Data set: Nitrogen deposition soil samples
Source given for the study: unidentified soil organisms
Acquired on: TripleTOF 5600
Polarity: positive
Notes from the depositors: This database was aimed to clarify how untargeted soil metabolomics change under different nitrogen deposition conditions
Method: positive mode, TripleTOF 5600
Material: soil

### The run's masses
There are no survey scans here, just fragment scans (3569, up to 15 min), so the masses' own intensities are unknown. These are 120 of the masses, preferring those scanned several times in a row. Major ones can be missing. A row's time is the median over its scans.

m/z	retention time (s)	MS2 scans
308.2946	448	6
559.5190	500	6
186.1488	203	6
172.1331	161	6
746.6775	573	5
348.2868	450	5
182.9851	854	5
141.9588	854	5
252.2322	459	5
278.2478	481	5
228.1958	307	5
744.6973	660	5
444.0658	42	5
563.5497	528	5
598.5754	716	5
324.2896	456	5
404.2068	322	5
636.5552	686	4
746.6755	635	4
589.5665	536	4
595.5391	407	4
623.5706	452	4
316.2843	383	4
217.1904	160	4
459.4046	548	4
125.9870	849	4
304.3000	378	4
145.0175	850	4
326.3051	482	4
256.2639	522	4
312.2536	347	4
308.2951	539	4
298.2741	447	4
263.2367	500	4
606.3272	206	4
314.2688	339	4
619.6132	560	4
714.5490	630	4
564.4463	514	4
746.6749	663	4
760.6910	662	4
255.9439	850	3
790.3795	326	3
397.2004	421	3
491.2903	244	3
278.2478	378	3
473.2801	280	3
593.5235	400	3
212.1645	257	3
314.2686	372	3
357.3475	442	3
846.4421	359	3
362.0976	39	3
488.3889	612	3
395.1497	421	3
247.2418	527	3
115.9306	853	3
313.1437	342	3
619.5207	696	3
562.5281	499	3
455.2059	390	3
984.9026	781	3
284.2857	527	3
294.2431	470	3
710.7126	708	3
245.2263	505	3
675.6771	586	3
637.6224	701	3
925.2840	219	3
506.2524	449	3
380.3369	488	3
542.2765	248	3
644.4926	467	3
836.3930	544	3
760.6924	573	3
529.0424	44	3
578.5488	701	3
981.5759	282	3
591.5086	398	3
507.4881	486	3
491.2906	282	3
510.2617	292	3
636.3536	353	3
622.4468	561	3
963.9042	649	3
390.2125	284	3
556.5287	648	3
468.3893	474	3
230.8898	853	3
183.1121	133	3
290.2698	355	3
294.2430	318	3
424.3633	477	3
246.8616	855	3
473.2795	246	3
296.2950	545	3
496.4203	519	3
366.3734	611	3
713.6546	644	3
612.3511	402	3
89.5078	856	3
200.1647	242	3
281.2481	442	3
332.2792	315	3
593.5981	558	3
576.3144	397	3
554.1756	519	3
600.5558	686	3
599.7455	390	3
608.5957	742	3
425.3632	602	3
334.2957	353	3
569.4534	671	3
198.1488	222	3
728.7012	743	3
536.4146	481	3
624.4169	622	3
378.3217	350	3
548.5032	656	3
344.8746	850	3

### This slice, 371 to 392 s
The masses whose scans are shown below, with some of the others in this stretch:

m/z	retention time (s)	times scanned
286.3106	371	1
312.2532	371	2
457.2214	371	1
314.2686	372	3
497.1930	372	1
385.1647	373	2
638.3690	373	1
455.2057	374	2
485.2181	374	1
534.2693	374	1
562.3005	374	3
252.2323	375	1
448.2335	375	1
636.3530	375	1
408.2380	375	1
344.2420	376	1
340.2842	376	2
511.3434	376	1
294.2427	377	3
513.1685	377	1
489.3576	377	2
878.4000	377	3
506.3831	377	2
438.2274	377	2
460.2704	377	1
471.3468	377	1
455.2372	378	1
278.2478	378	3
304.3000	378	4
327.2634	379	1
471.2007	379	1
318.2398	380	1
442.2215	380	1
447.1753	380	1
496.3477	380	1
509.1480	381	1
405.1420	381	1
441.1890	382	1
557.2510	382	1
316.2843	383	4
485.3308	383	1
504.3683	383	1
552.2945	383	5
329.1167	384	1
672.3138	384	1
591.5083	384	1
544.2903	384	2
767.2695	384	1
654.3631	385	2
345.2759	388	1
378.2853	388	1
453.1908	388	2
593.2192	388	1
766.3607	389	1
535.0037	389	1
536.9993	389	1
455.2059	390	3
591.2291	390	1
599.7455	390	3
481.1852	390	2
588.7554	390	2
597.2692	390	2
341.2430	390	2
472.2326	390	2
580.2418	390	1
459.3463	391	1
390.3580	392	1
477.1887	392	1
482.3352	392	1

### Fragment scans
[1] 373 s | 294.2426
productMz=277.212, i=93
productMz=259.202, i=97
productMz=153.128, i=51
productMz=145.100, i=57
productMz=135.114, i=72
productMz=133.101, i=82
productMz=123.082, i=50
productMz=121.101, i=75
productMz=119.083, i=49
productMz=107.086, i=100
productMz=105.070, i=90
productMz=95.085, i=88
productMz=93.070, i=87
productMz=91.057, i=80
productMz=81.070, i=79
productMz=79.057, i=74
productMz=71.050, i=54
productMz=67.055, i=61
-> Ion formula C18H32NO2+; adduct and structure open.

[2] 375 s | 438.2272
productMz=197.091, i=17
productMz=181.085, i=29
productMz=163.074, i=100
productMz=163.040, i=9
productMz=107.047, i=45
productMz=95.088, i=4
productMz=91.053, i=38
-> Best ion formula, uncertain: C26H32NO5+.
Peaks: m/z 91.053 C7H7+; m/z 107.047 C7H7O+; m/z 163.040 C9H7O3+; m/z 163.074 C10H11O2+; m/z 181.085 C10H13O3+

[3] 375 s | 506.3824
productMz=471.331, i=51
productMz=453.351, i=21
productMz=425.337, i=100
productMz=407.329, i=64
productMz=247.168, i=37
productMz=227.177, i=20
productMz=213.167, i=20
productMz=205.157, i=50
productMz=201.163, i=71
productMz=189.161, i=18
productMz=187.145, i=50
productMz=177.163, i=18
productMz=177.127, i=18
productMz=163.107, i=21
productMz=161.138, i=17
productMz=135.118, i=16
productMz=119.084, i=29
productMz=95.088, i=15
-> Likely formula C30H48O5 ([M+NH4]+, ion C30H52NO5+). Likely class: Prenol lipids.
Peaks: m/z 119.084 C9H11+; m/z 135.118 C10H15+; m/z 177.127 C12H17O+; m/z 177.163 C13H21+; m/z 201.163 C15H21+; m/z 205.157 C14H21O+; m/z 227.177 C17H23+; m/z 247.168 C16H23O2+; m/z 407.329 C29H43O+; m/z 425.337 C29H45O2+

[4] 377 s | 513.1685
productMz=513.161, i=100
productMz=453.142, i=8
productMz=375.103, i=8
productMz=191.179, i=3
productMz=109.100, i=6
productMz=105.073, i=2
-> Likely formula C29H30O6 ([M+K]+, ion C29H30KO6+). This ion alone may not settle the call.
Peaks: m/z 109.100 C8H13+; m/z 191.179 C14H23+; m/z 453.142 C27H26KO4+; m/z 513.161 C29H30KO6+ (precursor)

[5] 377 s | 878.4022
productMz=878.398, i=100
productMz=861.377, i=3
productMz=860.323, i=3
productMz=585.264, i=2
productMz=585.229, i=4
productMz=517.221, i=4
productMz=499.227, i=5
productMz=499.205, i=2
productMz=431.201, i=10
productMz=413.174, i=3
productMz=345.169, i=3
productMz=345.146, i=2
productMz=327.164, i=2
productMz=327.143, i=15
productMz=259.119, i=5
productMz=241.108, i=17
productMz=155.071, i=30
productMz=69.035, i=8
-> Likely formula C40H60O20 ([M+NH4]+, ion C40H64NO20+).
Peaks: m/z 155.071 C8H11O3+; m/z 241.108 C12H17O5+; m/z 259.119 C12H19O6+; m/z 327.143 C16H23O7+; m/z 327.164 C13H27O9+; m/z 345.146 C23H21O3+; m/z 345.169 C20H25O5+; m/z 413.174 C27H25O4+; m/z 431.201 C31H27O2+; m/z 499.205 C20H35O14+; m/z 585.229 C20H41O19+; m/z 585.264 C21H45O18+; m/z 861.377 C40H61O20+; m/z 878.398 C40H64NO20+ (precursor)
Possible structures for C40H60O20 [M+NH4]+ (probability): CC1CC(=O)OC(C)CC(=O)OC(C)CC(=O)OC(C)CC(=O)OC(C)CC(=O)OC(C)CC(=O)OC(C)CC(=O)OC(C)CC(=O)OC(C)CC(=O)OC(C)CC(=O)O1 (in silico), p=0.19; something else, p=0.81

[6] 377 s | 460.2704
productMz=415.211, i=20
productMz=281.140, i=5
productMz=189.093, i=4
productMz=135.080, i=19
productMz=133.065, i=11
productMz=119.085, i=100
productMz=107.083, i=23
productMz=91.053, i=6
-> Losses from the precursor: C2H7N to 415.211. Formula: undetermined. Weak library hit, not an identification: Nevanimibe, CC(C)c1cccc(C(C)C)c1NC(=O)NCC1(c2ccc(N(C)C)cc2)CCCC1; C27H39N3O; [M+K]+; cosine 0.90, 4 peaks.

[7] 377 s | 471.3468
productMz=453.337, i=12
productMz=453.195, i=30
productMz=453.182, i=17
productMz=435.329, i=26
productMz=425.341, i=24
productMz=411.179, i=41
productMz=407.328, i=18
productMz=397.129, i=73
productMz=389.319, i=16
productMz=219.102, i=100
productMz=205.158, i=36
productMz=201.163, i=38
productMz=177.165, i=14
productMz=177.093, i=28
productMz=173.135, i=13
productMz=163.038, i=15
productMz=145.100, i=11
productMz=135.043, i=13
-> Appears at about the same time as scan 3, and the two masses fit one molecule, C30H48O5, as [M+NH4]+ there and [M+H-H2O]+ here. So this ion is probably C30H47O4+.
Peaks: m/z 135.043 C8H7O2+; m/z 145.100 C11H13+; m/z 163.038 C9H7O3+; m/z 177.165 C13H21+; m/z 201.163 C15H21+; m/z 205.158 C14H21O+; m/z 219.102 C13H15O3+; m/z 389.319 C29H41+; m/z 407.328 C29H43O+; m/z 425.341 C29H45O2+; m/z 435.329 C30H43O2+; m/z 453.337 C30H45O3+
Possible structures (probability): euscaphic acid, CC1CCC2(C(=O)O)CCC3(C)C(=CCC4C5(C)CC(O)C(O)C(C)(C)C5CCC43C)C2C1(C)O as [M+H-H2O]+, p=0.10; Gypsogenin, CC1(C)CCC2(C(=O)O)CCC3(C)C(=CCC4C5(C)CCC(O)C(C)(C=O)C5CCC43C)C2C1 as [M+H]+, p=0.06; something else, p=0.84

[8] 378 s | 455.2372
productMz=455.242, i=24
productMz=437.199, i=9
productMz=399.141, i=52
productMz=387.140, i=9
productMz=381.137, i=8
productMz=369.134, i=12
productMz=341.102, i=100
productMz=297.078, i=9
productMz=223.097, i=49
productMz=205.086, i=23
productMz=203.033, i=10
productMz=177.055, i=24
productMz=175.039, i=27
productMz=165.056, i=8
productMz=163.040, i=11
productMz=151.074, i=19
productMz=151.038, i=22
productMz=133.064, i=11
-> Likely formula C25H36O6 ([M+Na]+, ion C25H36NaO6+). This ion alone may not settle the call.
Peaks: m/z 133.064 C9H9O+; m/z 151.038 C8H7O3+; m/z 163.040 C9H7O3+; m/z 165.056 C9H9O3+; m/z 175.039 C10H7O3+; m/z 177.055 C10H9O3+; m/z 205.086 C12H13O3+; m/z 223.097 C12H15O4+; m/z 341.102 C17H18NaO6+; m/z 455.242 C25H36NaO6+ (precursor)

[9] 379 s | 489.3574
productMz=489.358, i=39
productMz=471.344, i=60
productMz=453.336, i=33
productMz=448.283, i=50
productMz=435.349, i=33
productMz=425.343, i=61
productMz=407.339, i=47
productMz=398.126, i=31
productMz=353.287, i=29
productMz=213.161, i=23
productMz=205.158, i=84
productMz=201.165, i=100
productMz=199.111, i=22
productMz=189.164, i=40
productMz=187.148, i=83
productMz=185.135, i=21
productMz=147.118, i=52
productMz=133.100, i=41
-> Comes out with scan 3, and together they fit one molecule, C30H48O5, as [M+NH4]+ there and [M+H]+ here. [M+H]+ of C30H48O5; probably euscaphic acid, CC1CCC2(C(=O)O)CCC3(C)C(=CCC4C5(C)CC(O)C(O)C(C)(C)C5CCC43C)C2C1(C)O or a near isomer.
Peaks: m/z 133.100 C10H13+; m/z 147.118 C11H15+; m/z 187.148 C14H19+; m/z 189.164 C14H21+; m/z 199.111 C14H15O+; m/z 201.165 C15H21+; m/z 205.158 C14H21O+; m/z 353.287 C25H37O+; m/z 425.343 C29H45O2+; m/z 435.349 C27H47O4+; m/z 453.336 C30H45O3+; m/z 471.344 C30H47O4+; m/z 489.358 C30H49O5+ (precursor)
Possible structures for C30H48O5 [M+H]+ (probability): euscaphic acid, CC1CCC2(C(=O)O)CCC3(C)C(=CCC4C5(C)CC(O)C(O)C(C)(C)C5CCC43C)C2C1(C)O, p=0.44; arjunic acid, CC1(C)CCC2(C(=O)O)CCC3(C)C(=CCC4C5(C)CC(O)C(O)C(C)(C)C5CCC43C)C2C1O, p=0.10; CC1CCC2(C(=O)O)CCC3(C)C(=CCC4C5(C)C(O)C(O)C(O)C(C)(C)C5CCC43C)C2C1C, p=0.04; CC1C(O)CC2(C(=O)O)CCC3(C)C(=CCC4C5(C)CC(O)C(O)C(C)(C)C5CCC43C)C2C1C, p=0.04; uncaric acid, CC1CCC2(C(=O)O)CCC3(C)C(=CCC4C5(C)CCC(O)C(C)(C)C5C(O)CC43C)C2C1(C)O, p=0.04; something else, p=0.34

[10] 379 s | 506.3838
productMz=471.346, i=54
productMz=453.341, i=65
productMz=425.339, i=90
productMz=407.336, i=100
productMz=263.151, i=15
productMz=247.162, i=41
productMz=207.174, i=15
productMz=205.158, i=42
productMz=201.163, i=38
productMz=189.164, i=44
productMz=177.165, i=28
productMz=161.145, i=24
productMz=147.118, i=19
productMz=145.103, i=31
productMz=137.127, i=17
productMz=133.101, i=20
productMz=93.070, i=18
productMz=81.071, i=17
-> Appears at about the same time as scan 9, and together they fit one molecule, C30H48O5, as [M+H]+ there and [M+NH4]+ here. The ion is then C30H52NO5+.
Peaks: m/z 81.071 C6H9+; m/z 93.070 C7H9+; m/z 133.101 C10H13+; m/z 145.103 C11H13+; m/z 147.118 C11H15+; m/z 177.165 C13H21+; m/z 189.164 C14H21+; m/z 201.163 C15H21+; m/z 205.158 C14H21O+; m/z 207.174 C14H23O+; m/z 425.339 C29H45O2+; m/z 471.346 C30H47O4+

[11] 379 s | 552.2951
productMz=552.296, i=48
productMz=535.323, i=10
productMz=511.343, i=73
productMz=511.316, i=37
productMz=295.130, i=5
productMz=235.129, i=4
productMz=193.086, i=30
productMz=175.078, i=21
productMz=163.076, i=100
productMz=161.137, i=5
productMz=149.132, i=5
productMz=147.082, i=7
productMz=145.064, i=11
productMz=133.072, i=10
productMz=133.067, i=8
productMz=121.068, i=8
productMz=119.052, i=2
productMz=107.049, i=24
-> Best ion formula, uncertain: C32H42NO7+. This scan alone may not settle the call.
Peaks: m/z 107.049 C7H7O+; m/z 145.064 C10H9O+; m/z 149.132 C11H17+; m/z 163.076 C10H11O2+; m/z 193.086 C11H13O3+; m/z 295.130 C19H19O3+; m/z 552.296 C32H42NO7+ (precursor)

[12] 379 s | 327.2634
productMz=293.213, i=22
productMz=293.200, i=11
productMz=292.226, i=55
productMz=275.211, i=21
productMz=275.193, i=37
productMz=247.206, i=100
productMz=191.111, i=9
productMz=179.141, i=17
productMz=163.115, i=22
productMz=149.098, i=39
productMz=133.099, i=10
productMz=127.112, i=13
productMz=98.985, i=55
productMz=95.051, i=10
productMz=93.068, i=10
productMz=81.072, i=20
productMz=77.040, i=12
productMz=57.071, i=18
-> Ion formula C18H35N2O3+; adduct and structure open. This ion alone may not settle the call.
Peaks: m/z 57.071 C4H9+; m/z 77.040 C6H5+; m/z 95.051 C6H7O+; m/z 127.112 C8H15O+; m/z 133.099 C10H13+; m/z 179.141 C12H19O+; m/z 247.206 C17H27O+; m/z 275.211 C17H27N2O+; m/z 292.226 C18H30NO2+

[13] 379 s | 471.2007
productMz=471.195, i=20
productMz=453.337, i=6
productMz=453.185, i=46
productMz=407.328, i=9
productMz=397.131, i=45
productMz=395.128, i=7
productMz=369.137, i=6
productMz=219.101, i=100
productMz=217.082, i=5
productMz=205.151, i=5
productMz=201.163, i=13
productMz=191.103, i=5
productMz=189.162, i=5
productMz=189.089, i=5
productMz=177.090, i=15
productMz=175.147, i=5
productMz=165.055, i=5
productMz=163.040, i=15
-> Likely formula C26H30O8 ([M+H]+, ion C26H31O8+).
Peaks: m/z 163.040 C9H7O3+; m/z 165.055 C9H9O3+; m/z 175.147 C13H19+; m/z 177.090 C11H13O2+; m/z 189.089 C12H13O2+; m/z 189.162 C14H21+; m/z 201.163 C15H21+; m/z 219.101 C13H15O3+; m/z 369.137 C21H21O6+; m/z 397.131 C22H21O7+; m/z 453.185 C26H29O7+; m/z 471.195 C26H31O8+ (precursor)

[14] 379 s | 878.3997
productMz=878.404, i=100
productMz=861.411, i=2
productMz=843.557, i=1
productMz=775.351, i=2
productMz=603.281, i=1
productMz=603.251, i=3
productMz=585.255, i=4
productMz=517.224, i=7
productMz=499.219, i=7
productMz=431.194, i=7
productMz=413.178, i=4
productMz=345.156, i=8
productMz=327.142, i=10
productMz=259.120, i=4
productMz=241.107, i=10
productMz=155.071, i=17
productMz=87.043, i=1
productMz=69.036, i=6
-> Best ion formula, uncertain: C40H64NO20+.
Peaks: m/z 87.043 C4H7O2+; m/z 155.071 C8H11O3+; m/z 241.107 C12H17O5+; m/z 327.142 C16H23O7+; m/z 345.156 C16H25O8+; m/z 499.219 C24H35O11+; m/z 517.224 C24H37O12+; m/z 603.251 C24H43O17+; m/z 603.281 C25H47O16+; m/z 775.351 C33H59O20+; m/z 878.404 C40H64NO20+ (precursor)

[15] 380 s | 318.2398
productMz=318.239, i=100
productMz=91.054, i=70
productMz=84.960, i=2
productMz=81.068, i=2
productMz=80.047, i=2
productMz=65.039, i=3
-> Best ion formula, uncertain: C18H33NNaO2+. This ion alone may not settle the call.
Peaks: m/z 65.039 C5H5+; m/z 91.054 C7H7+; m/z 318.239 C18H33NNaO2+ (precursor)

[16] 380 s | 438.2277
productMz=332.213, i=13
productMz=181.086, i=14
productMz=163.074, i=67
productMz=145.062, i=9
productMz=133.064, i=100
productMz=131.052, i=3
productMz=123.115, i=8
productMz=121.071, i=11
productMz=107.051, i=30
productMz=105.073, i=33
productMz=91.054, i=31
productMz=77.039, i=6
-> Best ion formula, uncertain: C26H32NO5+.
Peaks: m/z 77.039 C6H5+; m/z 91.054 C7H7+; m/z 123.115 C9H15+; m/z 133.064 C9H9O+; m/z 163.074 C10H11O2+; m/z 181.086 C10H13O3+

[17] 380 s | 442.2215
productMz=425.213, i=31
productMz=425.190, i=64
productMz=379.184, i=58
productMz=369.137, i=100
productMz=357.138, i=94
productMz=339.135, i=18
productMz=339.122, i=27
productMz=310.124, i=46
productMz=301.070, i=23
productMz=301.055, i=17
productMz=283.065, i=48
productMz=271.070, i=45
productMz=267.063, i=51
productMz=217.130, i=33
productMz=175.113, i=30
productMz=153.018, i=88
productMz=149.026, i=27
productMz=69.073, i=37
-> Best ion formula, uncertain: C25H32NO6+.

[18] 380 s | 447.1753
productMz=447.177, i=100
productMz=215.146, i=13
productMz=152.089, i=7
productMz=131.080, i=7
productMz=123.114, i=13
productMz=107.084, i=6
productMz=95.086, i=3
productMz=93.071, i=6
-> Best ion formula, uncertain: C25H28NaO6+. This ion alone may not settle the call.
Peaks: m/z 93.071 C7H9+; m/z 95.086 C7H11+; m/z 447.177 C25H28NaO6+ (precursor)

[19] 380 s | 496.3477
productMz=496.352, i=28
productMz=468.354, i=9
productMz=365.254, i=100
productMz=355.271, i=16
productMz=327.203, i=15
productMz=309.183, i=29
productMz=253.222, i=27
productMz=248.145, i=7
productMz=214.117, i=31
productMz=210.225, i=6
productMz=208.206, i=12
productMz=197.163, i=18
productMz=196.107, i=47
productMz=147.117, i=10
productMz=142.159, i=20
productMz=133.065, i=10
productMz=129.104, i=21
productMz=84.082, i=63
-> Low-mass fragments fit 147.117 C11H15+, 142.159 C9H20N+, 129.104 C6H13N2O+, 84.082 C5H10N+. Formula: undetermined. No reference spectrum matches.

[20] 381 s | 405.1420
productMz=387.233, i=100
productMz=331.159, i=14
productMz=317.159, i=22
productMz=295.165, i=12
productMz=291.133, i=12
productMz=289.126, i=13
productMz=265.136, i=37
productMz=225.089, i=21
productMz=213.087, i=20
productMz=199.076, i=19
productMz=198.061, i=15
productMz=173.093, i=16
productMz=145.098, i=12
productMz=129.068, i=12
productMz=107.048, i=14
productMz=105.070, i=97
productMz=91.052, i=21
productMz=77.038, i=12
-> Low-mass fragments fit 105.070 C8H9+. Formula: undetermined. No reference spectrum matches.

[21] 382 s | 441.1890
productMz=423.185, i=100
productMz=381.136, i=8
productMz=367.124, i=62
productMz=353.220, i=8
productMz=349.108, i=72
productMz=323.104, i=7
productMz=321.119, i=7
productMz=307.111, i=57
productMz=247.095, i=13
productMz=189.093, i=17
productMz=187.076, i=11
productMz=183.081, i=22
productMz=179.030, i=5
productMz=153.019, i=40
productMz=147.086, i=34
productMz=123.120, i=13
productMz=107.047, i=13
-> Ion formula C25H29O7+; adduct and structure open. This scan alone may not settle the call.

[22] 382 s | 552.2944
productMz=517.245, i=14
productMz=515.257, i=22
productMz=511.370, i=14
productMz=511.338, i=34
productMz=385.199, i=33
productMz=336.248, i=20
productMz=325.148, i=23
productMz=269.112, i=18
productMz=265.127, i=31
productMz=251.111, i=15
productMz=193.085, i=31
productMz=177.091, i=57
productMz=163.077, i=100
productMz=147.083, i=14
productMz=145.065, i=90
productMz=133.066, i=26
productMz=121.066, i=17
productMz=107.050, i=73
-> Likely formula C32H38O7 ([M+NH4]+, ion C32H42NO7+).
Peaks: m/z 107.050 C7H7O+; m/z 145.065 C10H9O+; m/z 163.077 C10H11O2+; m/z 177.091 C11H13O2+; m/z 193.085 C11H13O3+; m/z 251.111 C10H19O7+; m/z 265.127 C11H21O7+; m/z 385.199 C23H29O5+

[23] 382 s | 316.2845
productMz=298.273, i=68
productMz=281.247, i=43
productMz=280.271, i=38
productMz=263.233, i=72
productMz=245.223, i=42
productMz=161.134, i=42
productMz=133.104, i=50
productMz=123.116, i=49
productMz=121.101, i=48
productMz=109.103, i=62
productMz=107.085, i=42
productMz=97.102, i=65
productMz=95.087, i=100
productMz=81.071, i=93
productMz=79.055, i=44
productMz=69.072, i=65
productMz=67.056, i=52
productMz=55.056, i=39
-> Best ion formula, uncertain: C18H38NO3+.
Peaks: m/z 55.056 C4H7+; m/z 67.056 C5H7+; m/z 79.055 C6H7+; m/z 81.071 C6H9+; m/z 95.087 C7H11+; m/z 97.102 C7H13+; m/z 107.085 C8H11+; m/z 121.101 C9H13+; m/z 123.116 C9H15+; m/z 161.134 C12H17+; m/z 281.247 C18H33O2+; m/z 298.273 C18H36NO2+

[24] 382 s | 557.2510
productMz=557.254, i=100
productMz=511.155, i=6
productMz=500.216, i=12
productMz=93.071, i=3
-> Best ion formula, uncertain: C32H38NaO7+. This ion alone may not settle the call.
Peaks: m/z 93.071 C7H9+; m/z 557.254 C32H38NaO7+ (precursor)

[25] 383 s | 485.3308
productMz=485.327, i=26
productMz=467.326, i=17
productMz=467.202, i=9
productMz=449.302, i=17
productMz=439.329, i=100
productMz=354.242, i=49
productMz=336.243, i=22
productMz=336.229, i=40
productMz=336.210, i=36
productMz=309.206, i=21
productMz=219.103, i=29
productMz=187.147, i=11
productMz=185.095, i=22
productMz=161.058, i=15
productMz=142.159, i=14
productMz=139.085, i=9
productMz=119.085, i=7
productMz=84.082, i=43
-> Low-mass fragments fit 142.159 C9H20N+, 84.082 C5H10N+. Formula: undetermined. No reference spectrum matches.

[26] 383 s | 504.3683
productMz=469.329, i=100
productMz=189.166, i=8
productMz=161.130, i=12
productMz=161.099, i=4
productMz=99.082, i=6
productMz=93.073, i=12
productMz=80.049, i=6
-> Best ion formula, uncertain: C30H50NO5+.
Peaks: m/z 80.049 C5H6N+; m/z 469.329 C30H45O4+

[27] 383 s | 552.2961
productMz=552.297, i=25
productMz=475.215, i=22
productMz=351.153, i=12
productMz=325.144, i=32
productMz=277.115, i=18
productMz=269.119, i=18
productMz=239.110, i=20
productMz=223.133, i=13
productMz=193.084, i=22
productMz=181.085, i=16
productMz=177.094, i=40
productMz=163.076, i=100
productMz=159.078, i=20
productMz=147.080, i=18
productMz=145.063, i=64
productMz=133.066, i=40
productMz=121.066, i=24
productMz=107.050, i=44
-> Best ion formula, uncertain: C32H42NO7+.
Peaks: m/z 107.050 C7H7O+; m/z 121.066 C8H9O+; m/z 145.063 C10H9O+; m/z 147.080 C10H11O+; m/z 163.076 C10H11O2+; m/z 181.085 C10H13O3+; m/z 193.084 C11H13O3+; m/z 223.133 C13H19O3+; m/z 239.110 C9H19O7+; m/z 269.119 C17H17O3+; m/z 325.144 C20H21O4+; m/z 475.215 C29H31O6+; m/z 552.297 C32H42NO7+ (precursor)

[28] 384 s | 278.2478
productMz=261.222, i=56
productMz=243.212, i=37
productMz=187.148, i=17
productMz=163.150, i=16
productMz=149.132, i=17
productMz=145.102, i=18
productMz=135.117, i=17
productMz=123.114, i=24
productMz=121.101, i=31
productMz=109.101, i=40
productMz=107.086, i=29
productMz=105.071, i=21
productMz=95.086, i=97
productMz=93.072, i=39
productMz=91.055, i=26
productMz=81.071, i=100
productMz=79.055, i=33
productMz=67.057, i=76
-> Ion formula C18H32NO+; adduct and structure open.
Peaks: m/z 79.055 C6H7+; m/z 81.071 C6H9+; m/z 91.055 C7H7+; m/z 95.086 C7H11+; m/z 105.071 C8H9+; m/z 107.086 C8H11+; m/z 109.101 C8H13+; m/z 121.101 C9H13+; m/z 135.117 C10H15+; m/z 145.102 C11H13+; m/z 149.132 C11H17+; m/z 243.212 C18H27+; m/z 261.222 C18H29O+

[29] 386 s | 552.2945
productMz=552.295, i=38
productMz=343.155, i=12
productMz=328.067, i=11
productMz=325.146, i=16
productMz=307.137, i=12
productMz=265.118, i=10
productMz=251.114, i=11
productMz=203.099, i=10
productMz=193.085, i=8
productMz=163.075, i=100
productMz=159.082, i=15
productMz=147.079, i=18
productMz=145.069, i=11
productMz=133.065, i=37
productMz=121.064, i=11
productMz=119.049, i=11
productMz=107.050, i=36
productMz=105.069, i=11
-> Best ion formula, uncertain: C32H42NO7+. This scan alone may not settle the call.
Peaks: m/z 105.069 C8H9+; m/z 107.050 C7H7O+; m/z 119.049 C8H7O+; m/z 121.064 C8H9O+; m/z 133.065 C9H9O+; m/z 147.079 C10H11O+; m/z 163.075 C10H11O2+; m/z 193.085 C11H13O3+; m/z 343.155 C20H23O5+; m/z 552.295 C32H42NO7+ (precursor)

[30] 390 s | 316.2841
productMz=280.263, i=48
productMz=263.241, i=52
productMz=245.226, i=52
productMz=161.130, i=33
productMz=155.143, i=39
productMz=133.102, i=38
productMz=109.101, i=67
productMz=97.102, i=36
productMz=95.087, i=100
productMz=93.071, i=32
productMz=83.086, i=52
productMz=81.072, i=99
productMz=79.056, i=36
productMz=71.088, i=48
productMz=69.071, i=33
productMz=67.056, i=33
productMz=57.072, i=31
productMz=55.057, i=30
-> Ion formula C18H38NO3+; adduct and structure open.
Peaks: m/z 69.071 C5H9+; m/z 79.056 C6H7+; m/z 83.086 C6H11+; m/z 93.071 C7H9+; m/z 95.087 C7H11+; m/z 97.102 C7H13+; m/z 109.101 C8H13+; m/z 133.102 C10H13+; m/z 155.143 C10H19O+; m/z 245.226 C18H29+; m/z 280.263 C18H34NO+

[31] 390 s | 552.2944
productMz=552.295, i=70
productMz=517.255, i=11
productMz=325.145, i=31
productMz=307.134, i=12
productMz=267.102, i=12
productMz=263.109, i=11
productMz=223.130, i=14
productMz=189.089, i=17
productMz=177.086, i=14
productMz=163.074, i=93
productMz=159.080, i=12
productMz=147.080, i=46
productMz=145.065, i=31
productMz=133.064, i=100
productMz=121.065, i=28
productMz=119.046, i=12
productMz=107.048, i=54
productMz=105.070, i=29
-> Best ion formula, uncertain: C32H42NO7+. This scan alone may not settle the call.
Peaks: m/z 105.070 C8H9+; m/z 107.048 C7H7O+; m/z 121.065 C8H9O+; m/z 133.064 C9H9O+; m/z 145.065 C10H9O+; m/z 147.080 C10H11O+; m/z 159.080 C11H11O+; m/z 163.074 C10H11O2+; m/z 189.089 C12H13O2+; m/z 263.109 C18H15O2+; m/z 267.102 C17H15O3+; m/z 307.134 C20H19O3+; m/z 325.145 C20H21O4+; m/z 517.255 C32H37O6+; m/z 552.295 C32H42NO7+ (precursor)

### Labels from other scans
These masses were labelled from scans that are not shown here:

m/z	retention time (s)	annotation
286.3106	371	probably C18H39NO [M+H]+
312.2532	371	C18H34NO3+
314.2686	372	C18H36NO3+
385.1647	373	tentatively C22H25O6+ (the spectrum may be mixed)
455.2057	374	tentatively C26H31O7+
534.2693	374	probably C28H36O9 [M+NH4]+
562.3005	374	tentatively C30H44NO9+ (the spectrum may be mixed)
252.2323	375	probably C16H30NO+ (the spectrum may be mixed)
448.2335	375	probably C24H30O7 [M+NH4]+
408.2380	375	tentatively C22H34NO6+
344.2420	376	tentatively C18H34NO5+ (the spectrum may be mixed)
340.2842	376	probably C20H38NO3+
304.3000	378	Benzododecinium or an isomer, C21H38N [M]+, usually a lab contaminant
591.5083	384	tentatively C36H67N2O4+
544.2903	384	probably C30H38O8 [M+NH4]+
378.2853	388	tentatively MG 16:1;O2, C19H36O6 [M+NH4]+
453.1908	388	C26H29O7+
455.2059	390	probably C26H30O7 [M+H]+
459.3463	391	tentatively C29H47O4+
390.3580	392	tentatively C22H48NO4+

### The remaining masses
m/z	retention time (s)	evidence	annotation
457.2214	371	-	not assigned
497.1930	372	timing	probably [M+Na]+ of the molecule that gives 513.1685 (C29H30O6)
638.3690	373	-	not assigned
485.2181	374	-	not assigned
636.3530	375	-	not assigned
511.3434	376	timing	probably [M+Na]+ of the molecule that gives 489.3576 (likely euscaphic acid or an isomer)
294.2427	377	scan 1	probably C18H32NO2+
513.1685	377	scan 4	probably C29H30O6 [M+K]+
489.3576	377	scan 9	likely euscaphic acid or an isomer, C30H48O5 [M+H]+
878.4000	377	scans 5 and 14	probably C40H60O20 [M+NH4]+
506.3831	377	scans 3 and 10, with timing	probably [M+NH4]+ of the molecule that gives 489.3576 (likely euscaphic acid or an isomer)
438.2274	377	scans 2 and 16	tentatively C26H32NO5+
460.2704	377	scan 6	not assigned
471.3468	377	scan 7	C30H47O4+
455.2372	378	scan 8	probably C25H36O6 [M+Na]+
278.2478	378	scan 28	C18H32NO+
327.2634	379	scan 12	probably C18H35N2O3+
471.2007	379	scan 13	probably C26H30O8 [M+H]+
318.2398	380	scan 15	tentatively C18H33NNaO2+
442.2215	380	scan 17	tentatively C25H32NO6+
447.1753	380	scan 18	tentatively C25H28NaO6+
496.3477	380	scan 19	not assigned
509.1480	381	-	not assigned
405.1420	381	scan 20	not assigned
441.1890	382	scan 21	probably C25H29O7+
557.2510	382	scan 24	tentatively C32H38NaO7+
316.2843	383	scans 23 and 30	tentatively C18H38NO3+
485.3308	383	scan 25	not assigned
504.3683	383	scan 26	tentatively C30H50NO5+
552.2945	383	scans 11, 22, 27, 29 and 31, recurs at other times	probably C32H38O7 [M+NH4]+ (perhaps background, or a peak's tail)
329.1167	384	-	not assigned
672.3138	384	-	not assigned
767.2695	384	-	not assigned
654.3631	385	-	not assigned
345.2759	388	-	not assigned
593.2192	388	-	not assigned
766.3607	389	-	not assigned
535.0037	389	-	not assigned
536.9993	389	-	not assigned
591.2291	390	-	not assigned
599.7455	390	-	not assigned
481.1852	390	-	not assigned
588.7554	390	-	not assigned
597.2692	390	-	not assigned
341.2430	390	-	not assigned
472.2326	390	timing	probably [M+NH4]+ of the molecule that gives 455.2059 (C26H30O7)
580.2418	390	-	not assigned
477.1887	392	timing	probably [M+Na]+ of the molecule that gives 455.2059 (C26H30O7)
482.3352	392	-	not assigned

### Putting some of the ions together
- At 377 s, 2 masses probably come from one molecule, C29H30O6: 513.1685 [M+K]+ and 497.1930 [M+Na]+.
- At 377 s, 3 masses probably come from one molecule, likely euscaphic acid or an isomer (C30H48O5): 489.3576 [M+H]+, 511.3434 [M+Na]+ and 506.3831 [M+NH4]+.
- At 390 s, 3 masses probably come from one molecule, C26H30O7: 455.2059 [M+H]+, 477.1887 [M+Na]+ and 472.2326 [M+NH4]+.